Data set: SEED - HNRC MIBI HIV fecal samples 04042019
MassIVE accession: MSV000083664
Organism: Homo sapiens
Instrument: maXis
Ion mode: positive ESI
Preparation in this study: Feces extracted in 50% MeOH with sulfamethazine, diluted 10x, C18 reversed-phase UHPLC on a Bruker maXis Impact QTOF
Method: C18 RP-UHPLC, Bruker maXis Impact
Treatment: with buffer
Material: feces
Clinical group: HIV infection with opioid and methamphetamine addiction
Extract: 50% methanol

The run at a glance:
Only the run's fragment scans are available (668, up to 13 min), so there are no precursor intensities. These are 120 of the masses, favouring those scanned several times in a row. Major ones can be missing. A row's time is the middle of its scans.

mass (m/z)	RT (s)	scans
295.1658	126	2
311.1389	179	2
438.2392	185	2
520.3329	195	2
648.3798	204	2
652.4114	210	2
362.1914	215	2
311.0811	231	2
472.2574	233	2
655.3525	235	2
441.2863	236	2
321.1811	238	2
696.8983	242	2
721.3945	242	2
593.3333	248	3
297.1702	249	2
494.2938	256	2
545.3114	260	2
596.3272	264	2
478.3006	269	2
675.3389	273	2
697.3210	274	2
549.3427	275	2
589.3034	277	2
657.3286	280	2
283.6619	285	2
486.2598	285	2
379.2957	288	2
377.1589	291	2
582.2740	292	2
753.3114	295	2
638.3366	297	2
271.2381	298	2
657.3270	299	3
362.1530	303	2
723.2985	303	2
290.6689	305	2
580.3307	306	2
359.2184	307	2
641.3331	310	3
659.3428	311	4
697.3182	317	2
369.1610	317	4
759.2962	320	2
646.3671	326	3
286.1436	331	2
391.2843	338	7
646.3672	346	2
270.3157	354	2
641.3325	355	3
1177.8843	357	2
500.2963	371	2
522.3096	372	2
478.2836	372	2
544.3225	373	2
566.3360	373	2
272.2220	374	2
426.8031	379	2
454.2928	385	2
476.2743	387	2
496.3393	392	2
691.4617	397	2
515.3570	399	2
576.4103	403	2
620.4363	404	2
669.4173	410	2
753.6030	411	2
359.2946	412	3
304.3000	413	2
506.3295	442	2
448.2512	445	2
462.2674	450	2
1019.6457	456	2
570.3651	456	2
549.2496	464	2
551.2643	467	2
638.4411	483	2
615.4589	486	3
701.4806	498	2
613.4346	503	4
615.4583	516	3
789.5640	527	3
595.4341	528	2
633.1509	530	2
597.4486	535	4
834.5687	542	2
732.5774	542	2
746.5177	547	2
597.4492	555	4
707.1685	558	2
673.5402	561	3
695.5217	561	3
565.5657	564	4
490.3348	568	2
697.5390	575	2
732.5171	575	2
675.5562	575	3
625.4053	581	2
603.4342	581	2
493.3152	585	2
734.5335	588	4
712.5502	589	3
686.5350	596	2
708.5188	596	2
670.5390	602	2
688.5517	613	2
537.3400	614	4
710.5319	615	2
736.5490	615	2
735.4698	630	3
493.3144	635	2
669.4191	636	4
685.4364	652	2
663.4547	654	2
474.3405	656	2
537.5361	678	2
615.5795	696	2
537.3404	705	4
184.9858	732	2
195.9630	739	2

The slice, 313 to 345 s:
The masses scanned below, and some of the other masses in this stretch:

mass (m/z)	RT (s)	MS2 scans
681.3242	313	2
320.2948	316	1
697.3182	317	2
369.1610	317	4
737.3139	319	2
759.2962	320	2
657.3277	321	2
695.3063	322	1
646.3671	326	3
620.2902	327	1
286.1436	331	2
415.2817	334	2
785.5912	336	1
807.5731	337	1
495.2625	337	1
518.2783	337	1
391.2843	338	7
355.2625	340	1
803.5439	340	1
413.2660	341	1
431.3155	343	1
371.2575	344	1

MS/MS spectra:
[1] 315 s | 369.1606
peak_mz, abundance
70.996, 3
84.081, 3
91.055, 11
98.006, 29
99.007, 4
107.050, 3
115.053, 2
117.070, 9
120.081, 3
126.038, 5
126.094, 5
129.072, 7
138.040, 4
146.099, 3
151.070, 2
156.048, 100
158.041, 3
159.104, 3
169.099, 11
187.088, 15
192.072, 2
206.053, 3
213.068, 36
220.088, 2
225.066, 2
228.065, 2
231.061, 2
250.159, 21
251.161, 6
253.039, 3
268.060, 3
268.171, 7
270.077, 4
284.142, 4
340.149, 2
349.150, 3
Small ions: 117.070 C9H9+, 91.055 C7H7+. Formula: undetermined. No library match.

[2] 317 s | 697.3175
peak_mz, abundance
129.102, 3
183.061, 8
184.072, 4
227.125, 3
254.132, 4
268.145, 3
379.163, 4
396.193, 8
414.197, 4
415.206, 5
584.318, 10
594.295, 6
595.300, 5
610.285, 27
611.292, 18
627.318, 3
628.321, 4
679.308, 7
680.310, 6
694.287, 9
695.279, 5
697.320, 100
Precursor loses H2O to 679.308. Small ions: 129.102 C6H13N2O+. Formula: undetermined. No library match.

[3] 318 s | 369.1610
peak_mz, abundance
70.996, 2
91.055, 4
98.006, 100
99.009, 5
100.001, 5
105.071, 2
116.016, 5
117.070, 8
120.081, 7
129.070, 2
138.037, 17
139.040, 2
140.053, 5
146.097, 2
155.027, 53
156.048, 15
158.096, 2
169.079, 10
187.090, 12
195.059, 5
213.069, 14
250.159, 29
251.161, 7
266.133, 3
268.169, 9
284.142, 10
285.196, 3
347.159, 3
Small ions: 120.081 C8H10N+, 117.070 C9H9+. Formula: undetermined. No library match.

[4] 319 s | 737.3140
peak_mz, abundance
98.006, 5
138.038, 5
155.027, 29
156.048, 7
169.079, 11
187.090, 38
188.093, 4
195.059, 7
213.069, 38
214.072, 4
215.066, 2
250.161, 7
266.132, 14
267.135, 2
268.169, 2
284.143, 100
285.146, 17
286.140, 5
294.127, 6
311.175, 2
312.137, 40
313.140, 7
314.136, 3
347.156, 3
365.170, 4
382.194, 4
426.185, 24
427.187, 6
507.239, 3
Tentatively Hydroxy Ritonavir, CC(C)C(NC(=O)N(C)Cc1csc(C(C)(C)O)n1)C(=O)NC(Cc1ccccc1)CC(O)C(Cc1ccccc1)NC(=O)OCc1cncs1 (C37H48N6O6S2, [M+H]+). Confidence 0.67.
Chance of each structure for C37H48N6O6S2 [M+H]+: Hydroxy Ritonavir, CC(C)C(NC(=O)N(C)Cc1csc(C(C)(C)O)n1)C(=O)NC(Cc1ccccc1)CC(O)C(Cc1ccccc1)NC(=O)OCc1cncs1 (0.67); something else (0.33)
Peak formulas, by exact mass: 284.143 C13H22N3O2S+; 266.132 C13H20N3OS+; 213.069 C9H13N2O2S+; 195.059 C9H11N2OS+; 187.090 C8H15N2OS+; 156.048 C7H10NOS+; 155.027 C6H7N2OS+; 138.038 C7H8NS+; 98.006 C4H4NS+

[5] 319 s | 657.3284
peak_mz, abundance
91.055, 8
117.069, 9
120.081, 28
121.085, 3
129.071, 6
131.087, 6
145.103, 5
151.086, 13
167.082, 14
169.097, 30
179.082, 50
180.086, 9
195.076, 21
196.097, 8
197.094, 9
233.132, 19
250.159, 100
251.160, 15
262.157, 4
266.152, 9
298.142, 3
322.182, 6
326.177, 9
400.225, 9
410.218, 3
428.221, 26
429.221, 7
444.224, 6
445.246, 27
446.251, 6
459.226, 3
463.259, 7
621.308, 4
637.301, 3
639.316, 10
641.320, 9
Ion C30H42FN10O6+; neutral C30H41FN10O6, RDBE 15; structure open.
Peak formulas, by exact mass: 639.316 C30H40FN10O5+ (loss of H2O); 444.224 C22H30N5O5+; 322.182 C18H25FNO3+; 262.157 C11H21FN3O3+; 250.159 C18H20N+; 233.132 C18H17+; 197.094 C6H14FN2O4+; 196.097 C10H14NO3+; 179.082 C9H11N2O2+; 169.097 C8H13N2O2+; 145.103 C8H14FO+; 131.087 C7H12FO+; 129.071 C7H10FO+; 120.081 C8H10N+; 117.069 C9H9+

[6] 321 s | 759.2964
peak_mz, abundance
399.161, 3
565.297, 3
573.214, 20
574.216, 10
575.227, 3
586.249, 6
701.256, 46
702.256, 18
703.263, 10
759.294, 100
Comes out with scan 4, and the two masses fit one molecule, C37H48N6O6S2, as [M+H]+ there and [M+Na]+ here. Tentatively Hydroxy Ritonavir, CC(C)C(NC(=O)N(C)Cc1csc(C(C)(C)O)n1)C(=O)NC(Cc1ccccc1)CC(O)C(Cc1ccccc1)NC(=O)OCc1cncs1 (C37H48N6O6S2, [M+Na]+). Confidence 0.55. Class: Carboxylic acids and derivatives.
Chance of each structure for C37H48N6O6S2 [M+Na]+: Hydroxy Ritonavir, CC(C)C(NC(=O)N(C)Cc1csc(C(C)(C)O)n1)C(=O)NC(Cc1ccccc1)CC(O)C(Cc1ccccc1)NC(=O)OCc1cncs1 (0.55); something else (0.45)
Peak formulas, by exact mass: 759.294 precursor; 701.256 C34H42N6NaO5S2+ (loss of C3H6O)

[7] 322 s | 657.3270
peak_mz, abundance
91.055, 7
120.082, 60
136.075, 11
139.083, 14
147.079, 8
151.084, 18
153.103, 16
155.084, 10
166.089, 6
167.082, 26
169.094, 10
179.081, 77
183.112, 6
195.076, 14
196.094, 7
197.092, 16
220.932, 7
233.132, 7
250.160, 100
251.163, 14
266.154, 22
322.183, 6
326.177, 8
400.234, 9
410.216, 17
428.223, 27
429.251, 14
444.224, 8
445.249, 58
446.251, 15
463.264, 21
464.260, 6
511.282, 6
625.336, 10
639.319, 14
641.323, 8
Precursor loses H2O to 639.319. Small ions: 167.082 C8H11N2O2+, 153.103 C8H13N2O+. Formula: undetermined. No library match.

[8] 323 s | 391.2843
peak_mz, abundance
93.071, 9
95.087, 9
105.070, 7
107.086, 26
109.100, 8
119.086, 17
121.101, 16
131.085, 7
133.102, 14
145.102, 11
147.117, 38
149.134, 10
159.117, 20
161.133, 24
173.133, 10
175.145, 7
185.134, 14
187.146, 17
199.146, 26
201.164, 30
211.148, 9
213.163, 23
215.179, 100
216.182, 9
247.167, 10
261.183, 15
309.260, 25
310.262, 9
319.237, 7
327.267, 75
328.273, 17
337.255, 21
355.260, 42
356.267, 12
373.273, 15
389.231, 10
Level 2: 12-Ketolithocholic acid | C24H38O4 | [M+H]+ | CC(CCC(=O)O)C1CCC2C3CCC4CC(O)CCC4(C)C3CC(=O)C12C. (Lipids and lipid-like molecules > Steroids and steroid derivatives).
Peak formulas, by exact mass: 215.179 C16H23+ (loss of C8H16O4); 213.163 C16H21+ (loss of C8H18O4); 211.148 C16H19+; 201.164 C15H21+ (loss of C9H18O4); 173.133 C13H17+; 161.133 C12H17+; 159.117 C12H15+; 147.117 C11H15+; 145.102 C11H13+; 133.102 C10H13+; 131.085 C10H11+; 121.101 C9H13+; 119.086 C9H11+; 107.086 C8H11+; 105.070 C8H9+; 95.087 C7H11+

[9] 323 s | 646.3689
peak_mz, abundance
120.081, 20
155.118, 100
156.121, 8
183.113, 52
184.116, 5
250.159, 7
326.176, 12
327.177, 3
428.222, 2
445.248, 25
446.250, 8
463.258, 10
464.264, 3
Small ions: 155.118 C8H15N2O+, 120.081 C8H10N+. Often a marker: 120.081 (phenylalanine immonium); isomers are possible. Formula: undetermined. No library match.

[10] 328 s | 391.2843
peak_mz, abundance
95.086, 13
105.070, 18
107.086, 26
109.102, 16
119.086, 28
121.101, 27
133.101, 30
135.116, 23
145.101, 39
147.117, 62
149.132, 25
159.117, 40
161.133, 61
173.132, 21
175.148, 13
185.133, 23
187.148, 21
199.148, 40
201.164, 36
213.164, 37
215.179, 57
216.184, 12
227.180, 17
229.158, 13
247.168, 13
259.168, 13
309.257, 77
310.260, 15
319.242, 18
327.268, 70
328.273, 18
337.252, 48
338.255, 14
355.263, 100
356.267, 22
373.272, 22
Level 2: 12-Ketolithocholic acid | C24H38O4 | [M+H]+ | CC(CCC(=O)O)C1CCC2C3CCC4CC(O)CCC4(C)C3CC(=O)C12C.
Peak formulas, by exact mass: 355.263 C24H35O2+ (loss of 2 H2O); 319.242 C24H31+; 229.158 C16H21O+ (loss of C8H18O3); 227.180 C17H23+ (loss of C7H16O4); 215.179 C16H23+ (loss of C8H16O4); 213.164 C16H21+ (loss of C8H18O4); 201.164 C15H21+ (loss of C9H18O4); 199.148 C15H19+ (loss of C9H20O4); 187.148 C14H19+; 185.133 C14H17+; 175.148 C13H19+; 173.132 C13H17+; 161.133 C12H17+; 159.117 C12H15+; 149.132 C11H17+; 147.117 C11H15+; 145.101 C11H13+; 135.116 C10H15+; 133.101 C10H13+; 121.101 C9H13+; 119.086 C9H11+; 109.102 C8H13+; 107.086 C8H11+; 105.070 C8H9+; 95.086 C7H11+

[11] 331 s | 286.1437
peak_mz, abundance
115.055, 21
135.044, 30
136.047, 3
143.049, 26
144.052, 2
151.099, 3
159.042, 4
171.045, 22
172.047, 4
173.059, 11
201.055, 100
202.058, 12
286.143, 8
C17H19NO3, seen as [M+H]+. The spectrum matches Piperine, O=C(C=CC=Cc1ccc2c(c1)OCO2)N1CCCCC1 (MSI level 2). (Alkaloids and derivatives).
Peak formulas, by exact mass: 286.143 precursor; 201.055 C12H9O3+ from *C(=O)C=CC=Cc1ccc2c(c1)OCO2; 171.045 C11H7O2+ (loss of C6H13NO); 143.049 C10H7O+ (loss of C7H13NO2); 135.044 C8H7O2+ (loss of C9H13NO); 115.055 C9H7+ (loss of C8H13NO3)

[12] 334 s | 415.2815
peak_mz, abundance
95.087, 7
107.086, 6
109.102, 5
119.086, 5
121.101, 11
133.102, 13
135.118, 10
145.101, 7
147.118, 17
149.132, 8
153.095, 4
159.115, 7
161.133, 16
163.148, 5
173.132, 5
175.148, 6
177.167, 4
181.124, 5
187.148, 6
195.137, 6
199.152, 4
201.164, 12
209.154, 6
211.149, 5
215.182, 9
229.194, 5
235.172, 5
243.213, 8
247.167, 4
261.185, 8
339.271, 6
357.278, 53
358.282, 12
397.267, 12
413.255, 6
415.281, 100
The ion is C24H40NaO4+. May be an in-source fragment. Confidence 1.00.
Peak formulas, by exact mass: 415.281 precursor; 357.278 C22H38NaO2+ (loss of C2H2O2); 261.185 C17H25O2+ (loss of C7H15NaO2); 247.167 C14H24NaO2+ (loss of C10H16O2); 211.149 C16H19+; 209.154 C13H21O2+; 201.164 C15H21+; 195.137 C12H19O2+; 187.148 C14H19+; 175.148 C13H19+; 163.148 C12H19+; 161.133 C12H17+; 149.132 C11H17+; 147.118 C11H15+; 145.101 C11H13+; 135.118 C10H15+; 133.102 C10H13+; 121.101 C9H13+; 119.086 C9H11+; 109.102 C8H13+; 107.086 C8H11+

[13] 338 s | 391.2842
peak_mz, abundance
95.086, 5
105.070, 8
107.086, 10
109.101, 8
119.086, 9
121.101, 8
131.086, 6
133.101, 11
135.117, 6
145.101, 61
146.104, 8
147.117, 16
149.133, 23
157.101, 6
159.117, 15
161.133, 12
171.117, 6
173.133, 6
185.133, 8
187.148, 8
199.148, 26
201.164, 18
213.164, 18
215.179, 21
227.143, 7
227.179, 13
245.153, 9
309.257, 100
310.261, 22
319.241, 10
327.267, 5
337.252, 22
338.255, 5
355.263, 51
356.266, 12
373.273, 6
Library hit: 12-Ketolithocholic acid; C24H38O4; [M+H]+; C12(C)CCC(O)CC1CCC1C2CC(=O)C2(C)C(C(C)CCC(=O)O)CCC12. Compound class: Lipids and lipid-like molecules > Steroids and steroid derivatives.
Peak formulas, by exact mass: 373.273 C24H37O3+ (loss of H2O); 355.263 C24H35O2+ (loss of 2 H2O); 337.252 C24H33O+ (loss of 3 H2O); 309.257 C23H33+; 245.153 C16H21O2+ (loss of C8H18O2); 227.179 C17H23+ (loss of C7H16O4); 215.179 C16H23+ (loss of C8H16O4); 213.164 C16H21+ (loss of C8H18O4); 201.164 C15H21+ (loss of C9H18O4); 199.148 C15H19+ (loss of C9H20O4); 187.148 C14H19+; 185.133 C14H17+; 173.133 C13H17+; 171.117 C13H15+; 161.133 C12H17+; 159.117 C12H15+; 157.101 C12H13+; 149.133 C11H17+; 147.117 C11H15+; 145.101 C11H13+; 135.117 C10H15+; 133.101 C10H13+; 131.086 C10H11+; 121.101 C9H13+; 119.086 C9H11+; 109.101 C8H13+; 107.086 C8H11+; 105.070 C8H9+; 95.086 C7H11+

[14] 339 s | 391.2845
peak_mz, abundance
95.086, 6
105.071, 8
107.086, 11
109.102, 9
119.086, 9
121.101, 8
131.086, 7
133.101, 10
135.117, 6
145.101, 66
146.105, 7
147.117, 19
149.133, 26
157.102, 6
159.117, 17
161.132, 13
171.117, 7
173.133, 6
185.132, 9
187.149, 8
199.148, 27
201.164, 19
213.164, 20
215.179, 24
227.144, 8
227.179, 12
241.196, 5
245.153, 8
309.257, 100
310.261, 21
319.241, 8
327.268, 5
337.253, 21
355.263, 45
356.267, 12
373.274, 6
12-Ketolithocholic acid, C24H38O4, [M+H]+, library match (level 2). SMILES CC(CCC(=O)O)C1CCC2C3CCC4CC(O)CCC4(C)C3CC(=O)C12C.
Peak formulas, by exact mass: 373.274 C24H37O3+ (loss of H2O); 355.263 C24H35O2+ (loss of 2 H2O); 337.253 C24H33O+ (loss of 3 H2O); 327.268 C23H35O+ (loss of CH2O2 + H2O); 309.257 C23H33+; 245.153 C16H21O2+ (loss of C8H18O2); 241.196 C18H25+ (loss of C6H14O4); 227.179 C17H23+ (loss of C7H16O4); 215.179 C16H23+ (loss of C8H16O4); 213.164 C16H21+ (loss of C8H18O4); 201.164 C15H21+ (loss of C9H18O4); 199.148 C15H19+ (loss of C9H20O4); 187.149 C14H19+; 185.132 C14H17+; 173.133 C13H17+; 171.117 C13H15+; 161.132 C12H17+; 159.117 C12H15+; 157.102 C12H13+; 149.133 C11H17+; 147.117 C11H15+; 145.101 C11H13+; 135.117 C10H15+; 133.101 C10H13+; 131.086 C10H11+; 121.101 C9H13+; 119.086 C9H11+; 109.102 C8H13+; 107.086 C8H11+; 105.071 C8H9+; 95.086 C7H11+

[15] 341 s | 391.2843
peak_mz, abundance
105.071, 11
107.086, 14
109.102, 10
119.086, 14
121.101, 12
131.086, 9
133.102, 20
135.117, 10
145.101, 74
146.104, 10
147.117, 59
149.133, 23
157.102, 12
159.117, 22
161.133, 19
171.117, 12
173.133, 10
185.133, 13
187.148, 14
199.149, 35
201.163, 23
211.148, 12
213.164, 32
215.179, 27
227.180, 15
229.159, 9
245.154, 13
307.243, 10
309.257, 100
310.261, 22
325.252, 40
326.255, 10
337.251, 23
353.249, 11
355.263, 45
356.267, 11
12-Ketolithocholic acid, C24H38O4, [M+H]+, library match (level 2). SMILES C12(C)C(=O)CC3C(CCC4CC(O)CCC43C)C1CCC2C(C)CCC(=O)O.
Peak formulas, by exact mass: 355.263 C24H35O2+ (loss of 2 H2O); 309.257 C23H33+; 245.154 C16H21O2+ (loss of C8H18O2); 229.159 C16H21O+ (loss of C8H18O3); 227.180 C17H23+ (loss of C7H16O4); 215.179 C16H23+ (loss of C8H16O4); 213.164 C16H21+ (loss of C8H18O4); 201.163 C15H21+ (loss of C9H18O4); 199.149 C15H19+ (loss of C9H20O4); 187.148 C14H19+; 185.133 C14H17+; 173.133 C13H17+; 171.117 C13H15+; 161.133 C12H17+; 159.117 C12H15+; 157.102 C12H13+; 149.133 C11H17+; 147.117 C11H15+; 145.101 C11H13+; 135.117 C10H15+; 133.102 C10H13+; 131.086 C10H11+; 121.101 C9H13+; 119.086 C9H11+; 109.102 C8H13+; 107.086 C8H11+; 105.071 C8H9+

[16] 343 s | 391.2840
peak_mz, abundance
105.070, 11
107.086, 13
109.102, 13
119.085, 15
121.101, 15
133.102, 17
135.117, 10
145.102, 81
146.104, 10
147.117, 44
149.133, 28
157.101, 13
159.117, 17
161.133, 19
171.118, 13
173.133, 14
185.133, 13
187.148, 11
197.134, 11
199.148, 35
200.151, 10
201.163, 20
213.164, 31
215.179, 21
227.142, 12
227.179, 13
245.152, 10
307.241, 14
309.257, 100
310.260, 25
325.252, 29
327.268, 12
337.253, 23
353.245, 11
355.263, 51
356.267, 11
Putatively 12-Ketolithocholic acid (C24H38O4, [M+H]+): CC(CCC(=O)O)C1CCC2C3CCC4CC(O)CCC4(C)C3CC(=O)C12C. Belongs to Lipids and lipid-like molecules / Steroids and steroid derivatives.
Peak formulas, by exact mass: 355.263 C24H35O2+ (loss of 2 H2O); 337.253 C24H33O+ (loss of 3 H2O); 227.179 C17H23+ (loss of C7H16O4); 215.179 C16H23+ (loss of C8H16O4); 213.164 C16H21+ (loss of C8H18O4); 199.148 C15H19+ (loss of C9H20O4); 187.148 C14H19+; 185.133 C14H17+; 173.133 C13H17+; 171.118 C13H15+; 161.133 C12H17+; 159.117 C12H15+; 157.101 C12H13+; 149.133 C11H17+; 147.117 C11H15+; 145.102 C11H13+; 135.117 C10H15+; 133.102 C10H13+; 121.101 C9H13+; 119.085 C9H11+; 109.102 C8H13+; 107.086 C8H11+; 105.070 C8H9+

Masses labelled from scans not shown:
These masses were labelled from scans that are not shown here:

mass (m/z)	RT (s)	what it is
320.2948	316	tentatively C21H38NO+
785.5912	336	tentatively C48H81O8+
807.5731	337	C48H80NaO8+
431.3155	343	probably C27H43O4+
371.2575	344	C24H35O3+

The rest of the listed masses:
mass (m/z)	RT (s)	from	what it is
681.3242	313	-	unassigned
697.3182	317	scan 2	unassigned
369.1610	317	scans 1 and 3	unassigned
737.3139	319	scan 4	tentatively Hydroxy Ritonavir, C37H48N6O6S2 [M+H]+
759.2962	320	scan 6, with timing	probably [M+Na]+ of the molecule that gives 737.3139 (tentatively Hydroxy Ritonavir)
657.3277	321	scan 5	C30H42FN10O6+
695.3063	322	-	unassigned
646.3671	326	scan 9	unassigned
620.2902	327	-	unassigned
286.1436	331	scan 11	putatively Piperine, C17H19NO3 [M+H]+
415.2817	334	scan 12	C24H40NaO4+
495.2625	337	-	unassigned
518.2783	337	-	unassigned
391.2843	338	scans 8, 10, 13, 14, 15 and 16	putatively 12-Ketolithocholic acid, C24H38O4 [M+H]+
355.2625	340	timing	probably [M+H-2H2O]+ of the molecule that gives 391.2843 (putatively 12-Ketolithocholic acid)
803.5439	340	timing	probably [2M+Na]+ of the molecule that gives 391.2843 (putatively 12-Ketolithocholic acid)
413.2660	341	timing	probably [M+Na]+ of the molecule that gives 391.2843 (putatively 12-Ketolithocholic acid)

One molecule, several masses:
- At 319 s, 2 masses probably come from one molecule, tentatively Hydroxy Ritonavir (C37H48N6O6S2): 737.3139 [M+H]+ and 759.2962 [M+Na]+.
- At 338 s, 4 masses probably come from one molecule, putatively 12-Ketolithocholic acid (C24H38O4): 391.2843 [M+H]+, 413.2660 [M+Na]+, 355.2625 [M+H-2H2O]+ and 803.5439 [2M+Na]+.